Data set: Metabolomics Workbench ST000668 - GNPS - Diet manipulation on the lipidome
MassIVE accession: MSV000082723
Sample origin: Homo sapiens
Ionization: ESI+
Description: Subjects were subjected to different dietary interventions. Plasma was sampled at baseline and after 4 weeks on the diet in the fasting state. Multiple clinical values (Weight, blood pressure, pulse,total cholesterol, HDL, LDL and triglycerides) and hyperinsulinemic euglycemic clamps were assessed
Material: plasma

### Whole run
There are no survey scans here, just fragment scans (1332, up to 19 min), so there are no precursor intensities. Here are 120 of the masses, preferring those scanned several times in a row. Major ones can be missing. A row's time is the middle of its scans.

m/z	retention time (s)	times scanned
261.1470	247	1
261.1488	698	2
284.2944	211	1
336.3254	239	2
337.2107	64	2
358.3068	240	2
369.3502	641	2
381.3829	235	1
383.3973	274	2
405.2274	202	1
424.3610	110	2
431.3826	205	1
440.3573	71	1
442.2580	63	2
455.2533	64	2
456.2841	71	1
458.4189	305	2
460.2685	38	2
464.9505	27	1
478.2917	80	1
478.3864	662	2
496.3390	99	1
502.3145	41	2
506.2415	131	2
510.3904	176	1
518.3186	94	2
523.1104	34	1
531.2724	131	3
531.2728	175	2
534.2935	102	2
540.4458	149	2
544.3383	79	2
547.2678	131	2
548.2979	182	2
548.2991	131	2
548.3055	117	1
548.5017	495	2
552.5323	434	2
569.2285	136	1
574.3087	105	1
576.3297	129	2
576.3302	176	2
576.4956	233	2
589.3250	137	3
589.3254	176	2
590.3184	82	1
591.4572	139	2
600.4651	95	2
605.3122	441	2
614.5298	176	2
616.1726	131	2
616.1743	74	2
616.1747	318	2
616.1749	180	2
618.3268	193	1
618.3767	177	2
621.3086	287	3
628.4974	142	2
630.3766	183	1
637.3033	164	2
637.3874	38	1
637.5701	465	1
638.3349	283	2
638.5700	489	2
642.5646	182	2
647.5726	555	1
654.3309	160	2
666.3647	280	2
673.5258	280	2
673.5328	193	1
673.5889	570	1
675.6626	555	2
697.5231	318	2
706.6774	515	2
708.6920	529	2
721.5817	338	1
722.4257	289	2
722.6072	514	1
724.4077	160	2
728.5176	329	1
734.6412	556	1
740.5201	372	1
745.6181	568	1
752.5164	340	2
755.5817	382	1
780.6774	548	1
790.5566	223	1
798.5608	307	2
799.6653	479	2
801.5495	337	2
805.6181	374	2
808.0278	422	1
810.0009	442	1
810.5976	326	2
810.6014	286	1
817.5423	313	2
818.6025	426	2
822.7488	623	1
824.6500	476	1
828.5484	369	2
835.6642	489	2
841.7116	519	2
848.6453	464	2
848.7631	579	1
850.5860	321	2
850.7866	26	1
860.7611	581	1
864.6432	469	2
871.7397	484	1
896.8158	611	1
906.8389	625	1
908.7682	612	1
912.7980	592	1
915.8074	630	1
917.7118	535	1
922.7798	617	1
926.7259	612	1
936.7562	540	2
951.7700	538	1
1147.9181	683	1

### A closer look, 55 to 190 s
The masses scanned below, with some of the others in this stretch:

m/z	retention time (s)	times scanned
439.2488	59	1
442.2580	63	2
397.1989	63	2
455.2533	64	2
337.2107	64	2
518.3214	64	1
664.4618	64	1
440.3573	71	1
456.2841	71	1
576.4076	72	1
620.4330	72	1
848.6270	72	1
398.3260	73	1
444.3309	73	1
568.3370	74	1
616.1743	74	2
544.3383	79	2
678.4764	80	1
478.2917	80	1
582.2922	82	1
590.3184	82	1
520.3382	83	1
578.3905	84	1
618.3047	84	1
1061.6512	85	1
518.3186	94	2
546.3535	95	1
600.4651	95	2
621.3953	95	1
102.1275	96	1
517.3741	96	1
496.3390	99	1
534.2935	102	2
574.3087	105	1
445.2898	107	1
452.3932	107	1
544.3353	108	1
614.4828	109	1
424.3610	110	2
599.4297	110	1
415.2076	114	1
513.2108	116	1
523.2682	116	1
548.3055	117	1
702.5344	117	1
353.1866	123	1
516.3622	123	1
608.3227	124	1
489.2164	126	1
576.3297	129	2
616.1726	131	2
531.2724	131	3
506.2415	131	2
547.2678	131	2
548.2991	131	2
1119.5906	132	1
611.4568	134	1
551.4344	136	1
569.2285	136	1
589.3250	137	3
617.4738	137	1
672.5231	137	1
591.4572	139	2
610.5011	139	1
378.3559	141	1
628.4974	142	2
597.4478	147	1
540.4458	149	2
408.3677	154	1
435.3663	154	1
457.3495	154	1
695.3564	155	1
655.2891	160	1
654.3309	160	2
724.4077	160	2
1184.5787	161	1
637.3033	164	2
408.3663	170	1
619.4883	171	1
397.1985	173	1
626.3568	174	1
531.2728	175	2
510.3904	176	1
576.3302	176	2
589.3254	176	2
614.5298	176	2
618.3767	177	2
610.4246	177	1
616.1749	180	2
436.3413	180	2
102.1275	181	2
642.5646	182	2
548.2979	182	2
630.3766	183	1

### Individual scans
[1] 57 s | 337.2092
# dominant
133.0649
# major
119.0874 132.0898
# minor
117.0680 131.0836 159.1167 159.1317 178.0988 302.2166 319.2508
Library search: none. Candidate ion formulas, none certain: C18H29N2O4+ 0.10.

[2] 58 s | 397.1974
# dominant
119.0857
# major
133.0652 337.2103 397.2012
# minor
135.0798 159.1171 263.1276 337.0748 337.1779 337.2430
Likely formula C24H28O5 ([M+H]+, ion C24H29O5+).
Annotated peaks:
- 397.2012 C24H29O5+ precursor
- 337.1779 C22H25O3+
- 263.1276 C15H19O4+
- 159.1171 C12H15+
- 135.0798 C9H11O+
- 133.0652 C9H9O+
- 119.0857 C9H11+
Structure candidates, most likely first:
- Dimethyldibenzylidene sorbitol, Cc1ccc(C2OC3COC(c4ccc(C)c(C)c4)OC3C(C(O)CO)O2)cc1C as [M+H-H2O]+: 0.08
- Cc1ccc(C2OC(C=CO)C3OC(c4ccc(C)c(C)c4)OCC3O2)cc1C as [M+H]+ (in silico): 0.03
- none of these: 0.89

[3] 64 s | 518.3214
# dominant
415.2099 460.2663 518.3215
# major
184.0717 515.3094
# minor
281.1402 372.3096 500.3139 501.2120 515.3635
[M+H]+ of LPC 18:3, C26H48NO7P (rule-based lipid annotation).
Annotated peaks:
- 518.3215 C26H49NO7P+ precursor
- 500.3139 C26H47NO6P+
- 415.2099 C20H34NO6P+•
- 372.3096 C21H42NO4+
- 184.0717 C5H15NO4P+

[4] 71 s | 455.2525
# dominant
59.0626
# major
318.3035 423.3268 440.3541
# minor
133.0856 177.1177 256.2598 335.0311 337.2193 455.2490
Tentative composition C26H35N2O5+. Another ion of the same compound would help confirm this. Some main peaks are unassigned, so the spectrum may be mixed.

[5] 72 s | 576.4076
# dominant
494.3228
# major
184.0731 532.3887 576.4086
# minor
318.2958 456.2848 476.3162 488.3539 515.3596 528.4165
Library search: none. Formula: undetermined.

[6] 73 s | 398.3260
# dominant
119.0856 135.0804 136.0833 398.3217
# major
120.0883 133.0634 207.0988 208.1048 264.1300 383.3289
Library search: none. Formula: undetermined. Low-mass fragments fit 119.0856 C9H11+.

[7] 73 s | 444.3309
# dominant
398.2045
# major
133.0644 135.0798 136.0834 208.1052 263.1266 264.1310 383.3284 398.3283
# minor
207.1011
Tentative composition C24H46NO6+. A better scan would help confirm this. Some main peaks are unassigned, so the spectrum may be mixed.

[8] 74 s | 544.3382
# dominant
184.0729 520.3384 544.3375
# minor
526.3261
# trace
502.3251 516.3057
Likely formula C28H50NO7P ([M+H]+, ion C28H51NO7P+). Likely class: Glycerophospholipids.
Annotated peaks:
- 544.3375 C28H51NO7P+ precursor
- 526.3261 C28H49NO6P+
- 184.0729 C5H15NO4P+

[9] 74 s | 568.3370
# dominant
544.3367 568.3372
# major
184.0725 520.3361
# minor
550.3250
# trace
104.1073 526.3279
Fragments are those of a lysophosphatidylcholine. Mass fits LPC 22:6, C30H50NO7P, as [M+H]+.
Annotated peaks:
- 568.3372 C30H51NO7P+ precursor
- 550.3250 C30H49NO6P+
- 526.3279 C28H49NO6P+
- 184.0725 C5H15NO4P+

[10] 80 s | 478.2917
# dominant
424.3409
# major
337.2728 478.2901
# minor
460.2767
LPE 18:2, C23H44NO7P, [M+H]+; lysophosphatidylethanolamine by its class-specific fragments.
Annotated peaks:
- 478.2901 C23H45NO7P+ precursor
- 337.2728 C21H37O3+

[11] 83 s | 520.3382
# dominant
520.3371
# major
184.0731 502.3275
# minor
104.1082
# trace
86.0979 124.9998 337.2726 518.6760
[M+H]+ of LPC 18:2, C26H50NO7P (rule-based lipid annotation). Double-bond position and branching are not determined.
Annotated peaks:
- 520.3371 C26H51NO7P+ precursor
- 502.3275 C26H49NO6P+
- 184.0731 C5H15NO4P+
- 124.9998 C2H6O4P+

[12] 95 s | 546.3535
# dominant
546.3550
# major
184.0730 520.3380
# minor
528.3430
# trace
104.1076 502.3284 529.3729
Lipid: LPC 20:3 (C28H52NO7P, [M+H]+).
Annotated peaks:
- 546.3550 C28H53NO7P+ precursor
- 528.3430 C28H51NO6P+
- 520.3380 C26H51NO7P+
- 502.3284 C26H49NO6P+
- 184.0730 C5H15NO4P+
- 104.1076 C5H14NO+

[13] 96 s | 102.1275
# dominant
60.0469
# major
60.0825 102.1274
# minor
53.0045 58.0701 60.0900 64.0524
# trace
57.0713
Tentative composition C6H16N+. Some main peaks are unassigned, so the spectrum may be mixed.

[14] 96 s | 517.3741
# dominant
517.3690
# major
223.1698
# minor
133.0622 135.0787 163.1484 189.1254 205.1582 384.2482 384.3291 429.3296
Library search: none. Formula: undetermined. Low-mass fragments fit 163.1484 C12H19+.

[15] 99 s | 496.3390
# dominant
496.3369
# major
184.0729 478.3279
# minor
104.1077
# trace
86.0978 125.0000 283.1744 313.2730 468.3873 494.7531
Lipid: LPC 16:0 (C24H50NO7P, [M+H]+).
Annotated peaks:
- 496.3369 C24H51NO7P+ precursor
- 478.3279 C24H49NO6P+
- 313.2730 C19H37O3+
- 184.0729 C5H15NO4P+
- 125.0000 C2H6O4P+
- 104.1077 C5H14NO+

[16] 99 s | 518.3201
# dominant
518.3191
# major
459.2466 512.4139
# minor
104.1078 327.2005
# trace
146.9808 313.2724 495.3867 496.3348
Elutes with scan 15, and together they fit one molecule, C24H50NO7P, as [M+H]+ there and [M+Na]+ here. Likely the lipid LPC 16:0 (C24H50NO7P, [M+Na]+).
Annotated peaks:
- 518.3191 C24H50NNaO7P+ precursor
- 459.2466 C21H41NaO7P+
- 313.2724 C19H37O3+
- 146.9808 C2H5NaO4P+
- 104.1078 C5H14NO+

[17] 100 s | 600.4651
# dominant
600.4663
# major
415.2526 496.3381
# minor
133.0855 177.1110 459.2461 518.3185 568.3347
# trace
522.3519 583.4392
Composition C30H66NO10+; not identified further.

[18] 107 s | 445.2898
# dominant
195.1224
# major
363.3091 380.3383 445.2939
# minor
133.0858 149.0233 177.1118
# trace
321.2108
Likely formula C22H46O6 ([M+K]+, ion C22H46KO6+). Likely class: Organooxygen compounds. Another ion of the same compound would help confirm this.
Annotated peaks:
- 445.2939 C22H46KO6+ precursor
- 363.3091 C20H43O5+
- 195.1224 C8H19O5+

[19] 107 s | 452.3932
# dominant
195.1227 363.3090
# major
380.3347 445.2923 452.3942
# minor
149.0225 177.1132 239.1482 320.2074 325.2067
Likely formula C24H50O6 ([M+NH4]+, ion C24H54NO6+).
Annotated peaks:
- 452.3942 C24H54NO6+ precursor
- 363.3090 C20H43O5+
- 239.1482 C10H23O6+
- 195.1227 C8H19O5+
Structure candidates for C24H50O6 [M+NH4]+, most likely first:
- CCCCCCCCCCCCCCOCCOCCOCCOCCOCCO: 0.39
- none of these: 0.61

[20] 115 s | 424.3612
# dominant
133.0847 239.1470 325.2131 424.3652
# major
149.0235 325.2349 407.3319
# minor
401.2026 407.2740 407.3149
Appears at about the same time as scan 18, and together they fit one molecule, C22H46O6, as [M+K]+ there and [M+NH4]+ here. So this ion is probably C22H50NO6+.

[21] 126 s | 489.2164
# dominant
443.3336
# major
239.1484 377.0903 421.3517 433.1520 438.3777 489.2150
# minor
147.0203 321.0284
Tentative composition C23H39O7P2+. Another ion of the same compound would help confirm this. Some main peaks are unassigned, so the spectrum may be mixed.

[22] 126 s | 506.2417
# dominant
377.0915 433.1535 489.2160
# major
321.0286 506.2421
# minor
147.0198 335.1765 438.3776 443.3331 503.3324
Likely formula C23H38O7P2 ([M+NH4]+, ion C23H42NO7P2+).
Annotated peaks:
- 506.2421 C23H42NO7P2+ precursor
- 489.2160 C23H39O7P2+
- 433.1535 C19H31O7P2+
- 377.0915 C15H23O7P2+
- 321.0286 C11H15O7P2+
- 147.0198 C5H8O3P+
Structure candidates for C23H38O7P2 [M+NH4]+, most likely first:
- CC(C)(C)c1cc(C(C)(C)C)c(OP2OCC3(CO2)COP(=O)(O)OC3)c(C(C)(C)C)c1 (in silico): 0.18
- none of these: 0.82

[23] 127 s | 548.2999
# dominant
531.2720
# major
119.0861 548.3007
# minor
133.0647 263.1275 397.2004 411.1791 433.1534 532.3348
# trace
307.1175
Likely formula C33H38O6 ([M+NH4]+, ion C33H42NO6+).
Annotated peaks:
- 548.3007 C33H42NO6+ precursor
- 531.2720 C33H39O6+
- 411.1791 C24H27O6+
- 397.2004 C24H29O5+
- 263.1275 C15H19O4+
- 133.0647 C9H9O+
- 119.0861 C9H11+

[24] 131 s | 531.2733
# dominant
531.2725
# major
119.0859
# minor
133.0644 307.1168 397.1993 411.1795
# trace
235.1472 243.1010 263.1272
Comes out with scan 23, and the two masses fit one molecule, C33H38O6, as [M+NH4]+ there and [M+H]+ here. So this ion is probably C33H39O6+.
Annotated peaks:
- 531.2725 C33H39O6+ precursor
- 411.1795 C24H27O6+
- 397.1993 C24H29O5+
- 307.1168 C16H19O6+
- 263.1272 C15H19O4+
- 235.1472 C18H19+
- 133.0644 C9H9O+
- 119.0859 C9H11+

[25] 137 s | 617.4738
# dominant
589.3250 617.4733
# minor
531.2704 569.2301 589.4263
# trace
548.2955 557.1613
Tentative composition C36H66NaO6+. Another ion of the same compound would help confirm this.

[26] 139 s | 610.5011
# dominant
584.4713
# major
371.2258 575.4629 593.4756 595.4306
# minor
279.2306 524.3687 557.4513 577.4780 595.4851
Composition C36H68NO6+; not identified further. Some main peaks are unassigned, so the spectrum may be mixed.

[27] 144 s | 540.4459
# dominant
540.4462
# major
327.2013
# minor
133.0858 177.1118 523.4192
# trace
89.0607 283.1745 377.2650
Likely formula C28H58O8 ([M+NH4]+, ion C28H62NO8+).
Annotated peaks:
- 540.4462 C28H62NO8+ precursor
- 523.4192 C28H59O8+
- 327.2013 C14H31O8+
Structure candidates for C28H58O8 [M+NH4]+, most likely first:
- CCCCCCCCCCCCCCOCCOCCOCCOCCOCCOCCOCCO: 0.26
- CCCCCCCCCCCCC(C)OCCOCCOCCOCCOCCOCCOCCO (in silico): 0.06
- none of these: 0.68

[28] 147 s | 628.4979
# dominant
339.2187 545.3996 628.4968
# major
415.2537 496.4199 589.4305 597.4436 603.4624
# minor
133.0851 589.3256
Tentative composition C32H70NO10+. A better scan would help confirm this.

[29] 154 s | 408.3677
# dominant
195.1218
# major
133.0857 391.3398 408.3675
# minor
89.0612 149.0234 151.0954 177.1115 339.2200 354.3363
Likely formula C22H46O5 ([M+NH4]+, ion C22H50NO5+). Likely class: Organooxygen compounds.
Annotated peaks:
- 408.3675 C22H50NO5+ precursor
- 391.3398 C22H47O5+
- 354.3363 C22H44NO2+
- 195.1218 C8H19O5+
- 151.0954 C6H15O4+
Structure candidates for C22H46O5 [M+NH4]+, most likely first:
- 2-[2-[2-(2-tetradecoxyethoxy)ethoxy]ethoxy]ethanol, CCCCCCCCCCCCCCOCCOCCOCCOCCO: 0.50
- none of these: 0.50

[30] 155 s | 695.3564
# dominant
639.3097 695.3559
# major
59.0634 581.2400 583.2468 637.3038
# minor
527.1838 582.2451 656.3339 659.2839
Tentative composition C35H57N2O8P2+. Another ion of the same compound would help confirm this.

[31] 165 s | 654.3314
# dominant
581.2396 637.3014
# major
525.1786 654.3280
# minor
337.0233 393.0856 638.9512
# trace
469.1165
Tentatively CC(C)(C)c1ccc(OP2(=O)OCC3(CO2)COP(=O)(Oc2ccc(C(C)(C)C)cc2C(C)(C)C)OC3)c(C(C)(C)C)c1 (C33H50O8P2, [M+NH4]+).
Annotated peaks:
- 654.3280 C33H54NO8P2+ precursor
- 637.3014 C33H51O8P2+
- 581.2396 C29H43O8P2+
- 525.1786 C25H35O8P2+
- 393.0856 C15H23O8P2+
Structure candidates for C33H50O8P2 [M+NH4]+, most likely first:
- CC(C)(C)c1ccc(OP2(=O)OCC3(CO2)COP(=O)(Oc2ccc(C(C)(C)C)cc2C(C)(C)C)OC3)c(C(C)(C)C)c1: 0.63
- none of these: 0.37

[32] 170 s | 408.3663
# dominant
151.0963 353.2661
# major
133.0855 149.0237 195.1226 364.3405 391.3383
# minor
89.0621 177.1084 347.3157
Likely formula C22H46O5 ([M+NH4]+, ion C22H50NO5+).
Annotated peaks:
- 347.3157 C20H43O4+
- 195.1226 C8H19O5+
- 151.0963 C6H15O4+
Structure candidates for C22H46O5 [M+NH4]+, most likely first:
- 2-[2-[2-(2-tetradecoxyethoxy)ethoxy]ethoxy]ethanol, CCCCCCCCCCCCCCOCCOCCOCCOCCO: 0.49
- none of these: 0.51

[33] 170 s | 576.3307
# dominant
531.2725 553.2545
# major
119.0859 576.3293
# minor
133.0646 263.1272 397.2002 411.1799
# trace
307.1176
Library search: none. Formula: undetermined. Losses from the precursor: C2H7N to 531.2725. Low-mass fragments fit 119.0859 C9H11+.

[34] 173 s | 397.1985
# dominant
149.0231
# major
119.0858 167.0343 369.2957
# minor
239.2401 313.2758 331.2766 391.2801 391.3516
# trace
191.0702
Tentative composition C24H29O5+. A better scan would help confirm this.
Annotated peaks:
- 167.0343 C8H7O4+
- 149.0231 C8H5O3+
- 119.0858 C9H11+
Structure candidates for C24H30O6 [M+H-H2O]+, most likely first:
- Dimethyldibenzylidene sorbitol, Cc1ccc(C2OC3COC(c4ccc(C)c(C)c4)OC3C(C(O)CO)O2)cc1C: 0.13
- Cc1ccc(C)c(C2OC3COC(c4cc(C)ccc4C)OC3C(C(O)CO)O2)c1: 0.03
- none of these: 0.84

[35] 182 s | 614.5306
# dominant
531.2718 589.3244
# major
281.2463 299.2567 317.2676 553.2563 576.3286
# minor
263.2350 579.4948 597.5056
Likely formula C36H68O6 ([M+NH4]+, ion C36H72NO6+). Some main peaks are unassigned, so the spectrum may be mixed.

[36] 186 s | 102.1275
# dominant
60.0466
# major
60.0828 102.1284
Tentative composition C6H16N+. Some main peaks are unassigned, so the spectrum may be mixed.

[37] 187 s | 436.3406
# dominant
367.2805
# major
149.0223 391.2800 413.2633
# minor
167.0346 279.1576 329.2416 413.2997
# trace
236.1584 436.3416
Tentative composition C26H46NO4+. A better scan would help confirm this. Some main peaks are unassigned, so the spectrum may be mixed.

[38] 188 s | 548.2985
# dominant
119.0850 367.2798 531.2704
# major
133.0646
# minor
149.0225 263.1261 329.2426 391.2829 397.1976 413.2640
Likely formula C33H38O6 ([M+NH4]+, ion C33H42NO6+).
Annotated peaks:
- 531.2704 C33H39O6+
- 397.1976 C24H29O5+
- 263.1261 C15H19O4+
- 149.0225 C8H5O3+
- 133.0646 C9H9O+
- 119.0850 C9H11+

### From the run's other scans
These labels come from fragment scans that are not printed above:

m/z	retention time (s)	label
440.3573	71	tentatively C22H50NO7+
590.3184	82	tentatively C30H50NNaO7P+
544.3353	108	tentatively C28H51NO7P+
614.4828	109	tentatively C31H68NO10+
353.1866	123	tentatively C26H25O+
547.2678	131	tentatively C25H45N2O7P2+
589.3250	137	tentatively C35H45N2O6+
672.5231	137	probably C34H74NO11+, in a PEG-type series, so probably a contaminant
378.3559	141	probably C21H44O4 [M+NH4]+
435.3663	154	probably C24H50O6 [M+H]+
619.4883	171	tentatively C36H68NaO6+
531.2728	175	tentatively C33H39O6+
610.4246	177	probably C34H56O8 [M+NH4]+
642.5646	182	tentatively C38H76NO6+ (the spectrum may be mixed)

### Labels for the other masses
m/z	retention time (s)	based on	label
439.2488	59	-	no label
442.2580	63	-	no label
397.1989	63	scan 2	probably C24H28O5 [M+H]+
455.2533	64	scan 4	tentatively C26H35N2O5+ (the spectrum may be mixed)
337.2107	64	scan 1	no label
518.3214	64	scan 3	LPC 18:3, C26H48NO7P [M+H]+
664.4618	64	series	probably an ethoxylated polymer, one of a series with steps of C2H4O
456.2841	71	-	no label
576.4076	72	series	probably an ethoxylated polymer, one of a series with steps of C2H4O
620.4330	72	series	probably an ethoxylated polymer, one of a series with steps of C2H4O
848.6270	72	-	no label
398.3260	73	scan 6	no label
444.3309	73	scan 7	tentatively C24H46NO6+ (the spectrum may be mixed), in a PEG-type series, so probably a contaminant
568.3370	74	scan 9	LPC 22:6, C30H50NO7P [M+H]+
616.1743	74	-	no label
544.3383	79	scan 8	probably C28H50NO7P [M+H]+
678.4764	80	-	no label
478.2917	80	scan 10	LPE 18:2, C23H44NO7P [M+H]+
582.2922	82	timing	probably [M+K]+ of the molecule that gives 544.3383 (C28H50NO7P)
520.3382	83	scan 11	LPC 18:2, C26H50NO7P [M+H]+
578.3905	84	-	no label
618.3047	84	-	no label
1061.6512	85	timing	probably [2M+Na]+ of the molecule that gives 520.3382 (LPC 18:2)
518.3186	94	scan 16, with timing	probably [M+Na]+ of the molecule that gives 496.3390 (LPC 16:0)
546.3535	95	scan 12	LPC 20:3, C28H52NO7P [M+H]+
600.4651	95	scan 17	probably C30H66NO10+, in a PEG-type series, so probably a contaminant
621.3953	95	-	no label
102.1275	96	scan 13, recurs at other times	tentatively C6H16N+ (the spectrum may be mixed) (perhaps background, or a peak's tail)
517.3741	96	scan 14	no label
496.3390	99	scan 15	LPC 16:0, C24H50NO7P [M+H]+
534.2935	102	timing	probably [M+K]+ of the molecule that gives 496.3390 (LPC 16:0)
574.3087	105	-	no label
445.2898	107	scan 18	probably C22H46O6 [M+K]+
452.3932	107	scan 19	probably C24H50O6 [M+NH4]+, in a PEG-type series, so probably a contaminant
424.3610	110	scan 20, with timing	probably [M+NH4]+ of the molecule that gives 445.2898 (C22H46O6)
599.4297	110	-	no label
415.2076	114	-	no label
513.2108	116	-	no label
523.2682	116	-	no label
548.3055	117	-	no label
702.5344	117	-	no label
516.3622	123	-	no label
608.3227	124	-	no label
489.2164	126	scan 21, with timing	probably [M+H]+ of the molecule that gives 506.2415 (C23H38O7P2)
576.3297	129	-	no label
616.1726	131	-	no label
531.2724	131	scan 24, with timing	probably [M+H]+ of the molecule that gives 548.2991 (C33H38O6)
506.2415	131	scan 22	probably C23H38O7P2 [M+NH4]+
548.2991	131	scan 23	probably C33H38O6 [M+NH4]+
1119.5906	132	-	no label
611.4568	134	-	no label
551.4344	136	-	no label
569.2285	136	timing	probably [M+K]+ of the molecule that gives 548.2991 (C33H38O6)
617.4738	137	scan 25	tentatively C36H66NaO6+
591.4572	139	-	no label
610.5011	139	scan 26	probably C36H68NO6+ (the spectrum may be mixed)
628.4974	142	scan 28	tentatively C32H70NO10+, in a PEG-type series, so probably a contaminant
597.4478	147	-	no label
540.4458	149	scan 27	probably C28H58O8 [M+NH4]+, in a PEG-type series, so probably a contaminant
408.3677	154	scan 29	probably C22H46O5 [M+NH4]+, in a PEG-type series, so probably a contaminant
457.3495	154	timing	probably [M+Na]+ of the molecule that gives 435.3663 (C24H50O6)
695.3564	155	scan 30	tentatively C35H57N2O8P2+
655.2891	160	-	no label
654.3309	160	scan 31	tentatively CC(C)(C)c1ccc(OP2(=O)OCC3(CO2)COP(=O)(Oc2ccc(C(C)(C)C)cc2C(C)(C)C)OC3)c(C(C)(C)C)c1, C33H50O8P2 [M+NH4]+, usually a lab contaminant
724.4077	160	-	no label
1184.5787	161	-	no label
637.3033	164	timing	probably [M+H]+ of the molecule that gives 654.3309 (C33H50O8P2), usually a lab contaminant
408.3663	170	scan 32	probably C22H46O5 [M+NH4]+, in a PEG-type series, so probably a contaminant
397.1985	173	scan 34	tentatively C24H29O5+
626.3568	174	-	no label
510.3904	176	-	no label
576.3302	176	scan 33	no label
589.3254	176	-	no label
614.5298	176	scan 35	probably C36H68O6 [M+NH4]+ (the spectrum may be mixed)
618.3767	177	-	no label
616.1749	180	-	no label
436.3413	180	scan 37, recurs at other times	tentatively C26H46NO4+ (the spectrum may be mixed) (perhaps background, or a peak's tail)
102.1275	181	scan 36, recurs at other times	tentatively C6H16N+ (the spectrum may be mixed) (perhaps background, or a peak's tail)
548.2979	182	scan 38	probably C33H38O6 [M+NH4]+
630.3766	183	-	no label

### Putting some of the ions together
- At 79 s, 2 masses probably come from one molecule, C28H50NO7P: 544.3383 [M+H]+ and 582.2922 [M+K]+.
- At 83 s, 2 masses probably come from one molecule, LPC 18:2 (C26H50NO7P): 520.3382 [M+H]+ and 1061.6512 [2M+Na]+.
- At 99 s, 3 masses probably come from one molecule, LPC 16:0 (C24H50NO7P): 496.3390 [M+H]+, 518.3186 [M+Na]+ and 534.2935 [M+K]+.
- At 107 s, 2 masses probably come from one molecule, C22H46O6: 445.2898 [M+K]+ and 424.3610 [M+NH4]+.
- At 131 s, 2 masses probably come from one molecule, C23H38O7P2: 506.2415 [M+NH4]+ and 489.2164 [M+H]+.
- At 131 s, 3 masses probably come from one molecule, C33H38O6: 548.2991 [M+NH4]+, 531.2724 [M+H]+ and 569.2285 [M+K]+.
- At 154 s, 2 masses probably come from one molecule, C24H50O6: 435.3663 [M+H]+ and 457.3495 [M+Na]+.
- At 160 s, 2 masses probably come from one molecule, tentatively CC(C)(C)c1ccc(OP2(=O)OCC3(CO2)COP(=O)(Oc2ccc(C(C)(C)C)cc2C(C)(C)C)OC3)c(C(C)(C)C)c1 (C33H50O8P2), usually a lab contaminant: 654.3309 [M+NH4]+ and 637.3033 [M+H]+.